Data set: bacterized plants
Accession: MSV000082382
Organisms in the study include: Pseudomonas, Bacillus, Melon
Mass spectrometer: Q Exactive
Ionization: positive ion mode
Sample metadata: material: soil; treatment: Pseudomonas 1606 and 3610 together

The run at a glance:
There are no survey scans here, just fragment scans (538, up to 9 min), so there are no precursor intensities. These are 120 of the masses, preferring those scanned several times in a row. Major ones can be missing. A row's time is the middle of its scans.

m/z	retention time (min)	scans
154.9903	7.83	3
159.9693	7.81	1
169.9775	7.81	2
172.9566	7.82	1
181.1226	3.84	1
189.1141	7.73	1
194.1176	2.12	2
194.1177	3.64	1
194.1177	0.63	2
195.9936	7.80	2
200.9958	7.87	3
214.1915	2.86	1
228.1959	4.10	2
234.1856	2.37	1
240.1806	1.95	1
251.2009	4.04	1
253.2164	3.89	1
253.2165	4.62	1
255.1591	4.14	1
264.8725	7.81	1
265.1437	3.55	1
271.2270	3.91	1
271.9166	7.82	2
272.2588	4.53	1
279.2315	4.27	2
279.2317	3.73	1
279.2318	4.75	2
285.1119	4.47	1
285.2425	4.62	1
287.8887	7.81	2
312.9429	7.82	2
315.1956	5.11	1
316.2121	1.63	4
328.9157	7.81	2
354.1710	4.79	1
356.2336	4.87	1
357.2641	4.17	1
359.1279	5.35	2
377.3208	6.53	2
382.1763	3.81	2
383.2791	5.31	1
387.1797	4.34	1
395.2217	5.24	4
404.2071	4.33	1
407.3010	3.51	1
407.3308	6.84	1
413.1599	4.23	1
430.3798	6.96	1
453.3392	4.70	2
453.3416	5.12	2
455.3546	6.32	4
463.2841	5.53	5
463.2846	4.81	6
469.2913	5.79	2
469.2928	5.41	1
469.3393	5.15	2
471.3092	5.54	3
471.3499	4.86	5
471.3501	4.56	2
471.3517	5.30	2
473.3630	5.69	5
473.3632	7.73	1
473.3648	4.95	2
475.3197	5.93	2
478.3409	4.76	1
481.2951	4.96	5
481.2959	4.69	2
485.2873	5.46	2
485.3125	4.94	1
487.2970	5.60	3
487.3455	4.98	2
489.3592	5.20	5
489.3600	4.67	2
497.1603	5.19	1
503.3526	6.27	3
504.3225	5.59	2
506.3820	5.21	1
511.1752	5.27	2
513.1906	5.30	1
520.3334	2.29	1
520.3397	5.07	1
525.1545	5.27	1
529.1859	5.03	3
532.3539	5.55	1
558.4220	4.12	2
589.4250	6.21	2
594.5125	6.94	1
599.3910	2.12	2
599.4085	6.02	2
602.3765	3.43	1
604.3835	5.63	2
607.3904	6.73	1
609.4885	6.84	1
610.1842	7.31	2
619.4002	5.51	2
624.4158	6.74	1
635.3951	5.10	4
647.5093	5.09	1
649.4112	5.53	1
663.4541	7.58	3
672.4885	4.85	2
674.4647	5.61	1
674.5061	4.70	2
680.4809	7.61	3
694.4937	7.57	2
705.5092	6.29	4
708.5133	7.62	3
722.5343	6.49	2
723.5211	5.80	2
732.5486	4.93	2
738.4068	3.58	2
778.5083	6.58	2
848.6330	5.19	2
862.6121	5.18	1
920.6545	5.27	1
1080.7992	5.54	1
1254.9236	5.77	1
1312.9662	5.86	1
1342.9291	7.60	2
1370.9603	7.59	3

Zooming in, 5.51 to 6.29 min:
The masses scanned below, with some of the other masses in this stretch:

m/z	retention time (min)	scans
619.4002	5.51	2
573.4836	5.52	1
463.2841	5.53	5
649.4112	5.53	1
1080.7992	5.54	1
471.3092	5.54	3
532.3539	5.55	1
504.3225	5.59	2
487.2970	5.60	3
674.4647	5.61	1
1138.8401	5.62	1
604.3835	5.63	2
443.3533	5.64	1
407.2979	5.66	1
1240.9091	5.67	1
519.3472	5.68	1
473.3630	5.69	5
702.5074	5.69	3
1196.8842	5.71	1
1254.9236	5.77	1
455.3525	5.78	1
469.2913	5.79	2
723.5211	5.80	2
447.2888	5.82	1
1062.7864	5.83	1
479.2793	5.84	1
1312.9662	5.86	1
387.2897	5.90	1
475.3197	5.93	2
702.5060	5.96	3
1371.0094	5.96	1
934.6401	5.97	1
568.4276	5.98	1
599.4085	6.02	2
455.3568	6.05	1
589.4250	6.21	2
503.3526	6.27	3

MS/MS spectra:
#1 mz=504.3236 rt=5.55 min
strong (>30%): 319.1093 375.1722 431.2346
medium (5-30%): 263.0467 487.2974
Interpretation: Tentatively CC(C)(C)c1cc2c(c(C(C)(C)C)c1)OP(=O)(O)Oc1c(cc(C(C)(C)C)cc1C(C)(C)C)C2 (C29H43O4P, [M+NH4]+). Confidence 0.63.
Fragment ions: 263.0467 = C13H12O4P+ | 319.1093 = C17H20O4P+ (loss of C12H27N) | 375.1722 = C21H28O4P+ (loss of C8H19N) | 431.2346 = C25H36O4P+ (loss of C4H11N) | 487.2974 = C29H44O4P+ (loss of NH3)
Chance of each structure for C29H43O4P [M+NH4]+: CC(C)(C)c1cc2c(c(C(C)(C)C)c1)OP(=O)(O)Oc1c(cc(C(C)(C)C)cc1C(C)(C)C)C2 (0.63) | other (0.37)

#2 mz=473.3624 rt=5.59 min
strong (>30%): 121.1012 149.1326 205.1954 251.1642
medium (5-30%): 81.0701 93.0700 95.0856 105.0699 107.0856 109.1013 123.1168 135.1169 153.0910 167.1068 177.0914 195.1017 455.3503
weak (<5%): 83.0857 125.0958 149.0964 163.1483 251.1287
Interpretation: Level 3: related to the [M+H-H2O]+ ion of Asiatic Acid, CC1CCC2(C(=O)O)CCC3(C)C(=CCC4C5(C)CC(O)C(O)C(C)(CO)C5CCC43C)C2C1C, with +H2 (+2.0157 Da). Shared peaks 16, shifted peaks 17. That gives C30H49O4+. Likely change: two more hydrogens (a reduced form). Treat the relationship as a lead only.
Fragment ions: 81.0701 = C6H9+ | 83.0857 = C6H11+ | 93.0700 = C7H9+ | 95.0856 = C7H11+ | 105.0699 = C8H9+ | 107.0856 = C8H11+ | 109.1013 = C8H13+ | 123.1168 = C9H15+ | 125.0958 = C8H13O+ | 135.1169 = C10H15+ | 149.0964 = C10H13O+ | 149.1326 = C11H17+ | 153.0910 = C9H13O2+ | 163.1483 = C12H19+ | 167.1068 = C10H15O2+ | 177.0914 = C11H13O2+ | 195.1017 = C11H15O3+ | 205.1954 = C15H25+ | 251.1642 = C15H23O3+ | 455.3503 = C30H47O3+ (loss of H2O)

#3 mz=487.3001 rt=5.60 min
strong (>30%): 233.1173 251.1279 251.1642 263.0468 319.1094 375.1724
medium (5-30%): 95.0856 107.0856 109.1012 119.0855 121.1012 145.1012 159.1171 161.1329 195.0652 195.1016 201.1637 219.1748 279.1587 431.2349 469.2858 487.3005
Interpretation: Comes out with scan 1, and the two masses fit one molecule, C29H43O4P, as [M+NH4]+ there and [M+H]+ here. The ion is then C29H44O4P+.
Fragment ions: 95.0856 = C7H11+ | 107.0856 = C8H11+ | 109.1012 = C8H13+ | 119.0855 = C9H11+ | 145.1012 = C11H13+ | 159.1171 = C12H15+ | 161.1329 = C12H17+ | 201.1637 = C15H21+ | 219.1748 = C15H23O+ | 263.0468 = C13H12O4P+ | 319.1094 = C17H20O4P+ (loss of C12H24) | 375.1724 = C21H28O4P+ (loss of C8H16) | 431.2349 = C25H36O4P+ (loss of C4H8) | 469.2858 = C29H42O3P+ (loss of H2O) | 487.3005 = precursor
Chance of each structure for C29H43O4P [M+H]+: CC(C)(C)c1cc2c(c(C(C)(C)C)c1)OP(=O)(O)Oc1c(cc(C(C)(C)C)cc1C(C)(C)C)C2 (0.40) | other (0.60)

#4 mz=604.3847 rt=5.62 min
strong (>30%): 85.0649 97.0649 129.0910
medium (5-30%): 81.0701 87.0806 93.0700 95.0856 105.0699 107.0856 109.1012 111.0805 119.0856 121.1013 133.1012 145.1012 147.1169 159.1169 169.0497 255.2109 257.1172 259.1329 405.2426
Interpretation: Tentatively Tetronomycin, C=C1OC(=O)C(C(=O)C(C)C2C(C)CCCC2C=C(CO)C2OC(C=CCC3CCC(C(C)OC)O3)CCC2C)=C1O (C34H50O8, [M+NH4]+). Confidence 0.65.
Fragment ions: 81.0701 = C6H9+ | 85.0649 = C5H9O+ | 87.0806 = C5H11O+ | 93.0700 = C7H9+ | 95.0856 = C7H11+ | 97.0649 = C6H9O+ | 105.0699 = C8H9+ | 107.0856 = C8H11+ | 109.1012 = C8H13+ | 111.0805 = C7H11O+ | 119.0856 = C9H11+ | 129.0910 = C7H13O2+ | 133.1012 = C10H13+ | 145.1012 = C11H13+ | 147.1169 = C11H15+ | 159.1169 = C12H15+ | 169.0497 = C8H9O4+ | 255.2109 = C19H27+ | 257.1172 = C16H17O3+ | 259.1329 = C16H19O3+
Chance of each structure for C34H50O8 [M+NH4]+: Tetronomycin, C=C1OC(=O)C(C(=O)C(C)C2C(C)CCCC2C=C(CO)C2OC(C=CCC3CCC(C(C)OC)O3)CCC2C)=C1O (0.65) | other (0.35)

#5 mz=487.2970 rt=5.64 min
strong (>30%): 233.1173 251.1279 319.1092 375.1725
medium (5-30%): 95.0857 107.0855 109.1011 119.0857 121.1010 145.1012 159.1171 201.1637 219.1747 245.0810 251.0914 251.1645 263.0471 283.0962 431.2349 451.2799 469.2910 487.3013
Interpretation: Appears at about the same time as scan 1, and together they fit one molecule, C29H43O4P, as [M+NH4]+ there and [M+H]+ here. So this ion is probably C29H44O4P+.
Fragment ions: 95.0857 = C7H11+ | 107.0855 = C8H11+ | 109.1011 = C8H13+ | 119.0857 = C9H11+ | 145.1012 = C11H13+ | 159.1171 = C12H15+ | 201.1637 = C15H21+ | 219.1747 = C15H23O+ | 263.0471 = C13H12O4P+ | 319.1092 = C17H20O4P+ (loss of C12H24) | 375.1725 = C21H28O4P+ (loss of C8H16) | 431.2349 = C25H36O4P+ (loss of C4H8) | 487.3013 = precursor
Chance of each structure for C29H43O4P [M+H]+: CC(C)(C)c1cc2c(c(C(C)(C)C)c1)OP(=O)(O)Oc1c(cc(C(C)(C)C)cc1C(C)(C)C)C2 (0.40) | other (0.60)

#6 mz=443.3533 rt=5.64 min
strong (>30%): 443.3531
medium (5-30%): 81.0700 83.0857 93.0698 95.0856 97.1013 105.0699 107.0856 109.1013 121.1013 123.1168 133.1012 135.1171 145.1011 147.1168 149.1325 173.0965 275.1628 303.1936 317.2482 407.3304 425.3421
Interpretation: Composition C29H47O3+; not identified further. Confidence 0.99. Likely class: Steroids and steroid derivatives.
Fragment ions: 81.0700 = C6H9+ | 83.0857 = C6H11+ | 93.0698 = C7H9+ | 95.0856 = C7H11+ | 97.1013 = C7H13+ | 105.0699 = C8H9+ | 107.0856 = C8H11+ | 109.1013 = C8H13+ | 123.1168 = C9H15+ | 133.1012 = C10H13+ | 135.1171 = C10H15+ | 145.1011 = C11H13+ | 147.1168 = C11H15+ | 149.1325 = C11H17+ | 173.0965 = C12H13O+ | 275.1628 = C17H23O3+ (loss of C12H24) | 317.2482 = C21H33O2+ (loss of C8H14O) | 407.3304 = C29H43O+ (loss of 2 H2O) | 425.3421 = C29H45O2+ (loss of H2O) | 443.3531 = precursor
Chance of each structure for C29H46O3 [M+H]+: 7-dehydroporiferasterol peroxide, CCC(C=CC(C)C1CCC2C1(C)CCC1C23C=CC2(CC(O)CCC12C)OO3)C(C)C (0.10) | other (0.90)

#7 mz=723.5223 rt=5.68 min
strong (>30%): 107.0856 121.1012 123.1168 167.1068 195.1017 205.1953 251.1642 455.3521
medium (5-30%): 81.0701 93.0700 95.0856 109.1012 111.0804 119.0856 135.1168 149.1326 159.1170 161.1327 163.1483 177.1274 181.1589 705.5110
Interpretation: Losses from the precursor: H2O to 705.5110. Fragments with one fitting formula: 163.1483 C12H19+, 161.1327 C12H17+, 159.1170 C12H15+, 149.1326 C11H17+, 135.1168 C10H15+, 123.1168 C9H15+, 119.0856 C9H11+, 109.1012 C8H13+, 107.0856 C8H11+, 95.0856 C7H11+, 93.0700 C7H9+, 81.0701 C6H9+. Formula candidates: C45H71O7+ 0.44. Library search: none.

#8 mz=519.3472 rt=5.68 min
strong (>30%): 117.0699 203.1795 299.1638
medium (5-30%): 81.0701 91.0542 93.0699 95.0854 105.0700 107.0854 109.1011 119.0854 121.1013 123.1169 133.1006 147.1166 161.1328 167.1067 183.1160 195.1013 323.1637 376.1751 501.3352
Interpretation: Losses from the precursor: H2O to 501.3352. Formula candidates: C34H47O4+ 0.83. If C34H47O4+: assigned product ions: 501.3352 C34H45O3+, 323.1637 C21H23O3+, 299.1638 C19H23O3+, 203.1795 C15H23+, 195.1013 C11H15O3+, 183.1160 C14H15+, 167.1067 C10H15O2+, 161.1328 C12H17+, 147.1166 C11H15+, 133.1006 C10H13+, 123.1169 C9H15+, 119.0854 C9H11+, 117.0699 C9H9+, 109.1011 C8H13+, 107.0854 C8H11+, 105.0700 C8H9+, 95.0854 C7H11+, 93.0699 C7H9+, 91.0542 C7H7+, 81.0701 C6H9+. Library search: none.

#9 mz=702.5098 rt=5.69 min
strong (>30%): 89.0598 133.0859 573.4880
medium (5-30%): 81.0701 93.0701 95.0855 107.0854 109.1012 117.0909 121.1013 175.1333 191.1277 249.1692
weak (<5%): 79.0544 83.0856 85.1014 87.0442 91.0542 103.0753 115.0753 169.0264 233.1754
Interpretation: Tentatively CCC=CCC=CCC=CCCCCCCCC(=O)OC(COC(=O)CCCCCCCCCCCCCCC)COP(=O)(O)OC or a related isomer (C38H69O8P, [M+NH4]+). Confidence 0.56. Likely class: Glycerophospholipids. A better scan would help confirm this.
Fragment ions: 79.0544 = C6H7+ | 81.0701 = C6H9+ | 87.0442 = C4H7O2+ | 93.0701 = C7H9+ | 95.0855 = C7H11+ | 103.0753 = C5H11O2+ | 107.0854 = C8H11+ | 109.1012 = C8H13+ | 115.0753 = C6H11O2+ | 117.0909 = C6H13O2+ | 175.1333 = C9H19O3+ | 191.1277 = C9H19O4+ | 233.1754 = C12H25O4+ | 249.1692 = C12H25O5+ | 573.4880 = C37H65O4+

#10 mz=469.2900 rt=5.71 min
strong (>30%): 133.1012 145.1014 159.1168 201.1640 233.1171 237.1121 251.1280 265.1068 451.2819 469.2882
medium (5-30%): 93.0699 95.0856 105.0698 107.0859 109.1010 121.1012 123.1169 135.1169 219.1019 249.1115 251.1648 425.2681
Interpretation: Formula candidates: C24H41N2O7+ 0.56. The first would be C24H40N2O7 as [M+H]+. If C24H41N2O7+: assigned product ions: 451.2819 C24H39N2O6+, 265.1068 C14H17O5+, 251.1648 C15H23O3+, 251.1280 C14H19O4+, 249.1115 C14H17O4+, 237.1121 C13H17O4+, 233.1171 C14H17O3+, 219.1019 C13H15O3+, 201.1640 C15H21+, 159.1168 C12H15+, 145.1014 C11H13+, 135.1169 C10H15+, 133.1012 C10H13+, 123.1169 C9H15+, 109.1010 C8H13+, 107.0859 C8H11+, 105.0698 C8H9+, 95.0856 C7H11+, 93.0699 C7H9+. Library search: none.

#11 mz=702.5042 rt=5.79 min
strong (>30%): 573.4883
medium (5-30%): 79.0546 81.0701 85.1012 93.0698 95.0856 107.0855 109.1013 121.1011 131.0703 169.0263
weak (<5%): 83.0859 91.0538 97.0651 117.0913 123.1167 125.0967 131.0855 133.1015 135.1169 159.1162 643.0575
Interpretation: Tentatively CCC=CCC=CCC=CCCCCCCCC(=O)OC(COC(=O)CCCCCCCCCCCCCCC)COP(=O)(O)OC or a related isomer (C38H69O8P, [M+NH4]+). Confidence 0.55. Likely class: Glycerophospholipids. A better scan would help confirm this.
Fragment ions: 79.0546 = C6H7+ | 81.0701 = C6H9+ | 85.1012 = C6H13+ | 93.0698 = C7H9+ | 95.0856 = C7H11+ | 97.0651 = C6H9O+ | 107.0855 = C8H11+ | 109.1013 = C8H13+ | 125.0967 = C8H13O+ | 131.0703 = C6H11O3+ | 169.0263 = C4H10O5P+ | 573.4883 = C37H65O4+

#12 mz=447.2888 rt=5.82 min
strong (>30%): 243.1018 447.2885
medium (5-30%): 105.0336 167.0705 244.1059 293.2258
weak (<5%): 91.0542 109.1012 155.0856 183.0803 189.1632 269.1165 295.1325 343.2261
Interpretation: Formula candidates: C30H39O3+ 0.52. If C30H39O3+: peaks explained: 293.2258 C22H29+, 243.1018 C15H15O3+, 189.1632 C14H21+, 167.0705 C9H11O3+, 155.0856 C12H11+, 105.0336 C7H5O+. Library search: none.

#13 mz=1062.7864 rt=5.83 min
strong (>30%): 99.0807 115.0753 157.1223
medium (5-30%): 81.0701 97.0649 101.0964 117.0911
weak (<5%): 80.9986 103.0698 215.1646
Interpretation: Fragments with one fitting formula: 101.0964 C6H13O+, 99.0807 C6H11O+, 81.0701 C6H9+. Formula: undetermined. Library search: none.

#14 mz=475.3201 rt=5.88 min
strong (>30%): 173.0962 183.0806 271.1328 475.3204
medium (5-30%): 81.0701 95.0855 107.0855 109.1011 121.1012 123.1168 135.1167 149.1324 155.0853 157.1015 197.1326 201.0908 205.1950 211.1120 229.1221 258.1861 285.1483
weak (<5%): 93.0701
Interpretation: Fragments with one fitting formula: 157.1015 C12H13+, 155.0853 C12H11+, 149.1324 C11H17+, 135.1167 C10H15+, 123.1168 C9H15+, 109.1011 C8H13+, 107.0855 C8H11+, 95.0855 C7H11+, 81.0701 C6H9+. Formula candidates: C32H43O3+ 0.47; C24H47N2O5S+ 0.27. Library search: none.

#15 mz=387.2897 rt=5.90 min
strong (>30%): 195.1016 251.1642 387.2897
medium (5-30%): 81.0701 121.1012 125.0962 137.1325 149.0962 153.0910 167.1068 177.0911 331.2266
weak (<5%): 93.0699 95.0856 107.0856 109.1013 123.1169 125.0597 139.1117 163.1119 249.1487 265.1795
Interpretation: Likely formula C25H38O3 ([M+H]+, ion C25H39O3+). Confidence 0.96.
Fragment ions: 81.0701 = C6H9+ | 95.0856 = C7H11+ | 109.1013 = C8H13+ | 125.0962 = C8H13O+ | 137.1325 = C10H17+ | 149.0962 = C10H13O+ | 153.0910 = C9H13O2+ | 167.1068 = C10H15O2+ | 177.0911 = C11H13O2+ | 195.1016 = C11H15O3+ (loss of C14H24) | 249.1487 = C15H21O3+ (loss of C10H18) | 251.1642 = C15H23O3+ (loss of C10H16) | 331.2266 = C21H31O3+ (loss of C4H8) | 387.2897 = precursor
Chance of each structure for C25H38O3 [M+H]+: CC(C)CC(CC1=CCC2CC1C2(C)C)C1C(=O)C(C)(C)C(=O)C(C)(C)C1=O (0.15) | C=CC1(CCC=C(C)C)CC(CC(C)C)C2=C(O1)C(C)(C)C(=O)C(C)(C)C2=O (0.09) | CC(C)CC1CC2(CCC3CC2C3(C)C)OC2=C1C(=O)C(C)(C)C(=O)C2(C)C (0.08) | CC(C)CC1CC2(CC3CC(C2)C3(C)C)OC2=C1C(=O)C(C)(C)C(=O)C2(C)C (0.06) | CC(C)CC1C2=C(OC3(C)C=CC(C(C)C)CC13)C(C)(C)C(=O)C(C)(C)C2=O (0.05) | other (0.57)

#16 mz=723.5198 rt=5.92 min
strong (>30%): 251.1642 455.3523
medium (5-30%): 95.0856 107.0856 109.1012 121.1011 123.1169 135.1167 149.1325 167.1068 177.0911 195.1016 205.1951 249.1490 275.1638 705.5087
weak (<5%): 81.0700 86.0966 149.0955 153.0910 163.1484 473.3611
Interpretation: Formula candidates: C38H76O10P+ 0.57; C45H71O7+ 0.40. The first would be C38H75O10P as [M+H]+. If C38H76O10P+: peaks explained: 705.5087 C38H74O9P+, 455.3523 C23H52O6P+, 275.1638 C17H23O3+, 251.1642 C15H23O3+, 249.1490 C15H21O3+, 205.1951 C15H25+, 195.1016 C11H15O3+, 177.0911 C11H13O2+, 167.1068 C10H15O2+, 149.1325 C11H17+, 149.0955 C10H13O+, 135.1167 C10H15+, 123.1169 C9H15+, 109.1012 C8H13+, 107.0856 C8H11+, 95.0856 C7H11+. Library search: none.

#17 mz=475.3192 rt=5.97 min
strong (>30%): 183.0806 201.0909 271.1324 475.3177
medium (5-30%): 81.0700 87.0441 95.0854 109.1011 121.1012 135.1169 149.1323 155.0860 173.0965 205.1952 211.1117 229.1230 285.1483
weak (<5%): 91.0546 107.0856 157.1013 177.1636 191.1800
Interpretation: Best ion formula, uncertain: C30H44NaO3+. This ion alone may not settle the call. Confidence 0.90.
Fragment ions: 81.0700 = C6H9+ | 87.0441 = C4H7O2+ | 95.0854 = C7H11+ | 107.0856 = C8H11+ | 109.1011 = C8H13+ | 135.1169 = C10H15+ | 149.1323 = C11H17+ | 155.0860 = C12H11+ | 157.1013 = C12H13+ | 173.0965 = C12H13O+ | 183.0806 = C13H11O+ | 191.1800 = C14H23+ | 201.0909 = C13H13O2+ | 205.1952 = C15H25+ | 211.1117 = C15H15O+ | 229.1230 = C15H17O2+ | 271.1324 = C17H19O3+ | 285.1483 = C18H21O3+ (loss of C12H23Na) | 475.3177 = precursor

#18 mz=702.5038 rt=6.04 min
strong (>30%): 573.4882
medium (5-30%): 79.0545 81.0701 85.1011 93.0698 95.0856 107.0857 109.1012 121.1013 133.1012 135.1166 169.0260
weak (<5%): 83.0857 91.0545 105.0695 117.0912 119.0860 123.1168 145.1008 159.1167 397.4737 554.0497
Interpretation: Tentatively CCC=CCC=CCC=CCCCCCCCC(=O)OC(COC(=O)CCCCCCCCCCCCCCC)COP(=O)(O)OC or a related isomer (C38H69O8P, [M+NH4]+). Confidence 0.61. Likely class: Glycerophospholipids.
Fragment ions: 79.0545 = C6H7+ | 81.0701 = C6H9+ | 85.1011 = C6H13+ | 93.0698 = C7H9+ | 95.0856 = C7H11+ | 105.0695 = C8H9+ | 107.0857 = C8H11+ | 109.1012 = C8H13+ | 119.0860 = C9H11+ | 133.1012 = C10H13+ | 135.1166 = C10H15+ | 169.0260 = C4H10O5P+ | 573.4882 = C37H65O4+

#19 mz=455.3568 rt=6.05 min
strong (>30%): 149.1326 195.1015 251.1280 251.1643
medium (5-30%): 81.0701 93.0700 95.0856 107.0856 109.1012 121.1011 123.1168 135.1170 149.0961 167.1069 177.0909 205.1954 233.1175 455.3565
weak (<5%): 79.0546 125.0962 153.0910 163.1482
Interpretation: Fragments with one fitting formula: 149.1326 C11H17+, 135.1170 C10H15+, 123.1168 C9H15+, 109.1012 C8H13+, 107.0856 C8H11+, 95.0856 C7H11+, 93.0700 C7H9+, 81.0701 C6H9+. Formula: undetermined. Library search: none.

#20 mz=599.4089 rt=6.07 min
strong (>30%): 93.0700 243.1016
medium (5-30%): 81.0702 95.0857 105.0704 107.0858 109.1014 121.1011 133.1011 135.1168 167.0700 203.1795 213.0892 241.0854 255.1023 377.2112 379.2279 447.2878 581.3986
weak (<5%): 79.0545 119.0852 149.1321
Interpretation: Best ion formula, uncertain: C40H55O4+. A better scan would help confirm this. Confidence 0.63.
Fragment ions: 79.0545 = C6H7+ | 81.0702 = C6H9+ | 93.0700 = C7H9+ | 95.0857 = C7H11+ | 105.0704 = C8H9+ | 107.0858 = C8H11+ | 109.1014 = C8H13+ | 119.0852 = C9H11+ | 133.1011 = C10H13+ | 135.1168 = C10H15+ | 149.1321 = C11H17+ | 167.0700 = C9H11O3+ | 203.1795 = C15H23+ | 241.0854 = C15H13O3+ | 243.1016 = C15H15O3+ | 255.1023 = C16H15O3+ | 377.2112 = C25H29O3+ | 379.2279 = C25H31O3+ | 447.2878 = C30H39O3+ (loss of C10H16O) | 581.3986 = C40H53O3+ (loss of H2O)

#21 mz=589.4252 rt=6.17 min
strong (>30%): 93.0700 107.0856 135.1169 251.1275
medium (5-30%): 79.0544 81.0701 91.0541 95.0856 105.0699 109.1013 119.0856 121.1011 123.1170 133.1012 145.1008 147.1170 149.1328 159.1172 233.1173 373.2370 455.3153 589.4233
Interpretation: Best ion formula, uncertain: C39H57O4+. Confidence 0.53.
Fragment ions: 79.0544 = C6H7+ | 81.0701 = C6H9+ | 91.0541 = C7H7+ | 93.0700 = C7H9+ | 95.0856 = C7H11+ | 105.0699 = C8H9+ | 107.0856 = C8H11+ | 109.1013 = C8H13+ | 119.0856 = C9H11+ | 123.1170 = C9H15+ | 133.1012 = C10H13+ | 135.1169 = C10H15+ | 145.1008 = C11H13+ | 147.1170 = C11H15+ | 149.1328 = C11H17+ | 159.1172 = C12H15+ | 233.1173 = C14H17O3+ | 251.1275 = C14H19O4+ | 373.2370 = C23H33O4+ | 455.3153 = C29H43O4+ (loss of C10H14) | 589.4233 = precursor

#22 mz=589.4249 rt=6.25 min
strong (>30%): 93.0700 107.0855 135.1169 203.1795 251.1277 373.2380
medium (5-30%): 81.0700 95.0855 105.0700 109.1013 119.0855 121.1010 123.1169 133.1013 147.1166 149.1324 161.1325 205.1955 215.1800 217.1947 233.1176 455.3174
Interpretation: Best ion formula, uncertain: C39H57O4+. Confidence 0.53.
Fragment ions: 81.0700 = C6H9+ | 93.0700 = C7H9+ | 95.0855 = C7H11+ | 105.0700 = C8H9+ | 107.0855 = C8H11+ | 109.1013 = C8H13+ | 119.0855 = C9H11+ | 123.1169 = C9H15+ | 133.1013 = C10H13+ | 135.1169 = C10H15+ | 147.1166 = C11H15+ | 149.1324 = C11H17+ | 161.1325 = C12H17+ | 203.1795 = C15H23+ | 205.1955 = C15H25+ | 215.1800 = C16H23+ | 217.1947 = C16H25+ | 233.1176 = C14H17O3+ | 251.1277 = C14H19O4+ | 373.2380 = C23H33O4+ | 455.3174 = C29H43O4+ (loss of C10H14)

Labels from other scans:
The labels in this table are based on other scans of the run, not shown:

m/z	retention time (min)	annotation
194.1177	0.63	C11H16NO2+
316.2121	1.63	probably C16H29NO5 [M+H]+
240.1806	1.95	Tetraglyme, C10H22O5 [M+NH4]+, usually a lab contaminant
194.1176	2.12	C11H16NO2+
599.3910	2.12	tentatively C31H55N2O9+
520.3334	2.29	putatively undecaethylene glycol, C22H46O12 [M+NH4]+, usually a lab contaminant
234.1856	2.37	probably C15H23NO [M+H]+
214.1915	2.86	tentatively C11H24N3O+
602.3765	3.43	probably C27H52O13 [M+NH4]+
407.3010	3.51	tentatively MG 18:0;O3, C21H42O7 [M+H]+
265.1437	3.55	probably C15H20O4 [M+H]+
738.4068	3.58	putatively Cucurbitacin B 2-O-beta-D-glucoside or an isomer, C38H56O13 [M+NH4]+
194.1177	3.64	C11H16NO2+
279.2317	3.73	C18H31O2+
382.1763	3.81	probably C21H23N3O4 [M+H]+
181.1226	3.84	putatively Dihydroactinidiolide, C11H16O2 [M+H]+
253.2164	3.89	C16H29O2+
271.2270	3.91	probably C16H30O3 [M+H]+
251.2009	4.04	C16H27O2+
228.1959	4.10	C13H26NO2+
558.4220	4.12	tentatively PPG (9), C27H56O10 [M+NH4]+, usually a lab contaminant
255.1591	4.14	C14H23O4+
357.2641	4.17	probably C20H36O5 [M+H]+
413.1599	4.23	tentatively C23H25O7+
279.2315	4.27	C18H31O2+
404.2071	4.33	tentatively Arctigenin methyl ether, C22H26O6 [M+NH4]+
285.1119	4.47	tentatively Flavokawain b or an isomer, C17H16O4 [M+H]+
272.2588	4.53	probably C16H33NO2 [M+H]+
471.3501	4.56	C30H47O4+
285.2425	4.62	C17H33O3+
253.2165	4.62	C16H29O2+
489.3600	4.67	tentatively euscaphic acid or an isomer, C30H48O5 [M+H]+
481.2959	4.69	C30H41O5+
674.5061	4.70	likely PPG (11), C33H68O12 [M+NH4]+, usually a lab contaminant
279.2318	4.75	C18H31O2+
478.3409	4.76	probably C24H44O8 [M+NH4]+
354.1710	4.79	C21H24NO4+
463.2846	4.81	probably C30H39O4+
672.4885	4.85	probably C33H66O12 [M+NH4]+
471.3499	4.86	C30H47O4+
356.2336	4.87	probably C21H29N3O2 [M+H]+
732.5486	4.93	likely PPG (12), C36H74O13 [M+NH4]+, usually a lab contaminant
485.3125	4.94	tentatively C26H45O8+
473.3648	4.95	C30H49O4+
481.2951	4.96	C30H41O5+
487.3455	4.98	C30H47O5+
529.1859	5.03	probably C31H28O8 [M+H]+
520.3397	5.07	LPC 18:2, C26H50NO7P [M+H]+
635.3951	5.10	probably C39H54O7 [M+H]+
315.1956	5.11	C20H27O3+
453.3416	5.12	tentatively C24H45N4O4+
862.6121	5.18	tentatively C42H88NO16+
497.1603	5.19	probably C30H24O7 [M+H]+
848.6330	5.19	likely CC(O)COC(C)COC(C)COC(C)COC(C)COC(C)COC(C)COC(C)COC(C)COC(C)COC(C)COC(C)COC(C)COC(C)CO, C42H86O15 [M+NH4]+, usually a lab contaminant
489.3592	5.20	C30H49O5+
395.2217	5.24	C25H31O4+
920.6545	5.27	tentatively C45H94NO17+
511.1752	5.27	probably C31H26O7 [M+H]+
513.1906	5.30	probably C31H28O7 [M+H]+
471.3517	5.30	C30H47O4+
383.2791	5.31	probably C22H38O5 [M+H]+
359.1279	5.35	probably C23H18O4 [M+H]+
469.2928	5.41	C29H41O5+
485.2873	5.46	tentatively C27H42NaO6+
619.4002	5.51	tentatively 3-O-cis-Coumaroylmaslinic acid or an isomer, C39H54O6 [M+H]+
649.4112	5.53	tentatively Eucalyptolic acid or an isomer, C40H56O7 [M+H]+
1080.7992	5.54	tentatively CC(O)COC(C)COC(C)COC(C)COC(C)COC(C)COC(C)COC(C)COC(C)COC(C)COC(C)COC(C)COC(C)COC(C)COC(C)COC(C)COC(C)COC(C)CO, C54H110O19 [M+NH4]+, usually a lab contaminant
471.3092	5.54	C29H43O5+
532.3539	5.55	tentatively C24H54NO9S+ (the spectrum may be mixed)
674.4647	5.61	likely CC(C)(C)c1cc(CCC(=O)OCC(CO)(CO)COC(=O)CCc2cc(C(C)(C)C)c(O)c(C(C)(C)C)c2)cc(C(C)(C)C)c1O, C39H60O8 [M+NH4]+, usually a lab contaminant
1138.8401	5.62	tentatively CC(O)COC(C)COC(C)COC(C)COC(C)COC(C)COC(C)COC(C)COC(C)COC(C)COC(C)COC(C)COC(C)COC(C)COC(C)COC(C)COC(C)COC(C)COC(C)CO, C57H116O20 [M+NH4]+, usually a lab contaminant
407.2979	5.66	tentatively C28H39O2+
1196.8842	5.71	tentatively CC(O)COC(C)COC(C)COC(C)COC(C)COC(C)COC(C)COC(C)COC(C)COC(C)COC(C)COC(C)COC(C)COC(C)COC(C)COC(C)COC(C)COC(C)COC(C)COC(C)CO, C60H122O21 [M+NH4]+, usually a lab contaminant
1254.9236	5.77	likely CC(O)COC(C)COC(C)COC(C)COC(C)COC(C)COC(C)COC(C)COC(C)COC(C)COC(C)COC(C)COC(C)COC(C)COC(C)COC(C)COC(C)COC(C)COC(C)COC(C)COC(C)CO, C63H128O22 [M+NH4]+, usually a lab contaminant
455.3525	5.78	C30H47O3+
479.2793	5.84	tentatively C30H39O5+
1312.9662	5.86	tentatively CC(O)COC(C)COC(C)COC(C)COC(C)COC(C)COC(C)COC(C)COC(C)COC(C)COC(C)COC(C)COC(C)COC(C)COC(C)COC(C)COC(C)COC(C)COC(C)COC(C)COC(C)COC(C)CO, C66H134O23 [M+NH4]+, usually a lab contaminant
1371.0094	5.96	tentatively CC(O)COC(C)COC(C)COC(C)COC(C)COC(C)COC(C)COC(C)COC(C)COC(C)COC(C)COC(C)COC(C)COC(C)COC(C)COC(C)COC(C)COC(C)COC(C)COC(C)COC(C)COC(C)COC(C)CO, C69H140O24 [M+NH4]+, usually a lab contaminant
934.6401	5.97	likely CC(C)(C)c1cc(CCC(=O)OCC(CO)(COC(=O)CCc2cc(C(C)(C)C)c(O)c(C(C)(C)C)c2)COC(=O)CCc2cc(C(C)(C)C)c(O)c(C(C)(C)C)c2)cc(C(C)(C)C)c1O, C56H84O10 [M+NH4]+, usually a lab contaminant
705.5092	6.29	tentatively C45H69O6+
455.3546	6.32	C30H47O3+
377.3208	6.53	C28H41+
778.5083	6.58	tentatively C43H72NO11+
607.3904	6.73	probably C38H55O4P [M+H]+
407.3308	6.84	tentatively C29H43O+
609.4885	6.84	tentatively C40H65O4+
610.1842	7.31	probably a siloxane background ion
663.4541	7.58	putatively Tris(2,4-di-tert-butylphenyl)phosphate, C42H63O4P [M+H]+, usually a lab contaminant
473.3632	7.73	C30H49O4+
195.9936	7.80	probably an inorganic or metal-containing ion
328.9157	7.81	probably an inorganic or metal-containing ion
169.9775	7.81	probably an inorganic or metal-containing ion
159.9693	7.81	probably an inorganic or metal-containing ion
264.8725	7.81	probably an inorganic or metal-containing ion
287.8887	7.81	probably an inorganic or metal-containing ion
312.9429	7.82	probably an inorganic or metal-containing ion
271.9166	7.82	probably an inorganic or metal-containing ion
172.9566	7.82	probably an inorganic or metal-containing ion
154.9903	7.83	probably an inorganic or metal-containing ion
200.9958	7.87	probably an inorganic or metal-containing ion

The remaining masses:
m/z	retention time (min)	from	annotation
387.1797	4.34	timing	probably [M+H]+ of the molecule that gives 404.2071 (tentatively Arctigenin methyl ether)
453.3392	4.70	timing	probably [M+H-2H2O]+ of the molecule that gives 489.3600 (tentatively euscaphic acid or an isomer)
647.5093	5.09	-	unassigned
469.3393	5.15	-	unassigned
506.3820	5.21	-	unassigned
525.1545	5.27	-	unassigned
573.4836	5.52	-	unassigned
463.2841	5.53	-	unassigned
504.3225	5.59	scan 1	tentatively CC(C)(C)c1cc2c(c(C(C)(C)C)c1)OP(=O)(O)Oc1c(cc(C(C)(C)C)cc1C(C)(C)C)C2, C29H43O4P [M+NH4]+, usually a lab contaminant
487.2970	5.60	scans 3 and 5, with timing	probably [M+H]+ of the molecule that gives 504.3225 (C29H43O4P), usually a lab contaminant
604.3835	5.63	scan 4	tentatively Tetronomycin, C34H50O8 [M+NH4]+
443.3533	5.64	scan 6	C29H47O3+
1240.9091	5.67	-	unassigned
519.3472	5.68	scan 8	unassigned
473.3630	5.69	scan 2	C30H49O4+
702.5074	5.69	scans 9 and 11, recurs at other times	tentatively CCC=CCC=CCC=CCCCCCCCC(=O)OC(COC(=O)CCCCCCCCCCCCCCC)COP(=O)(O)OC or an isomer, C38H69O8P [M+NH4]+ (perhaps background, or a peak's tail)
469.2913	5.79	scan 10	unassigned
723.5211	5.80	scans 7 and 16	unassigned
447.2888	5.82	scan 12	unassigned
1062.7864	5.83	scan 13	unassigned
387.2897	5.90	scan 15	probably C25H38O3 [M+H]+
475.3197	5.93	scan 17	tentatively C30H44NaO3+
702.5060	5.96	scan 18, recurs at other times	tentatively CCC=CCC=CCC=CCCCCCCCC(=O)OC(COC(=O)CCCCCCCCCCCCCCC)COP(=O)(O)OC or an isomer, C38H69O8P [M+NH4]+ (perhaps background, or a peak's tail)
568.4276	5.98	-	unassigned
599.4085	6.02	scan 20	tentatively C40H55O4+
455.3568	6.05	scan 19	unassigned
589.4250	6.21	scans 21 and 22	tentatively C39H57O4+
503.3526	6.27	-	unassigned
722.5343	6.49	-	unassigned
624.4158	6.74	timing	probably [M+NH4]+ of the molecule that gives 607.3904 (C38H55O4P)
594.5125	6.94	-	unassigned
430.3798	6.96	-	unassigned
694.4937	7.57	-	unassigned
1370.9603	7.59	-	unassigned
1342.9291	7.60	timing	probably [2M+NH4]+ of the molecule that gives 663.4541 (putatively Tris(2,4-di-tert-butylphenyl)phosphate), usually a lab contaminant
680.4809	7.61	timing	probably [M+NH4]+ of the molecule that gives 663.4541 (putatively Tris(2,4-di-tert-butylphenyl)phosphate), usually a lab contaminant
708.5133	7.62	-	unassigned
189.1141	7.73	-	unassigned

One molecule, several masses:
- At 4.33 min, 2 masses probably come from one molecule, tentatively Arctigenin methyl ether (C22H26O6): 404.2071 [M+NH4]+ and 387.1797 [M+H]+.
- At 4.67 min, 2 masses probably come from one molecule, tentatively euscaphic acid or an isomer (C30H48O5): 489.3600 [M+H]+ and 453.3392 [M+H-2H2O]+.
- At 5.59 min, 2 masses probably come from one molecule, tentatively CC(C)(C)c1cc2c(c(C(C)(C)C)c1)OP(=O)(O)Oc1c(cc(C(C)(C)C)cc1C(C)(C)C)C2 (C29H43O4P), usually a lab contaminant: 504.3225 [M+NH4]+ and 487.2970 [M+H]+.
- At 6.73 min, 2 masses probably come from one molecule, C38H55O4P: 607.3904 [M+H]+ and 624.4158 [M+NH4]+.
- At 7.58 min, 3 masses probably come from one molecule, putatively Tris(2,4-di-tert-butylphenyl)phosphate (C42H63O4P), usually a lab contaminant: 663.4541 [M+H]+, 680.4809 [M+NH4]+ and 1342.9291 [2M+NH4]+.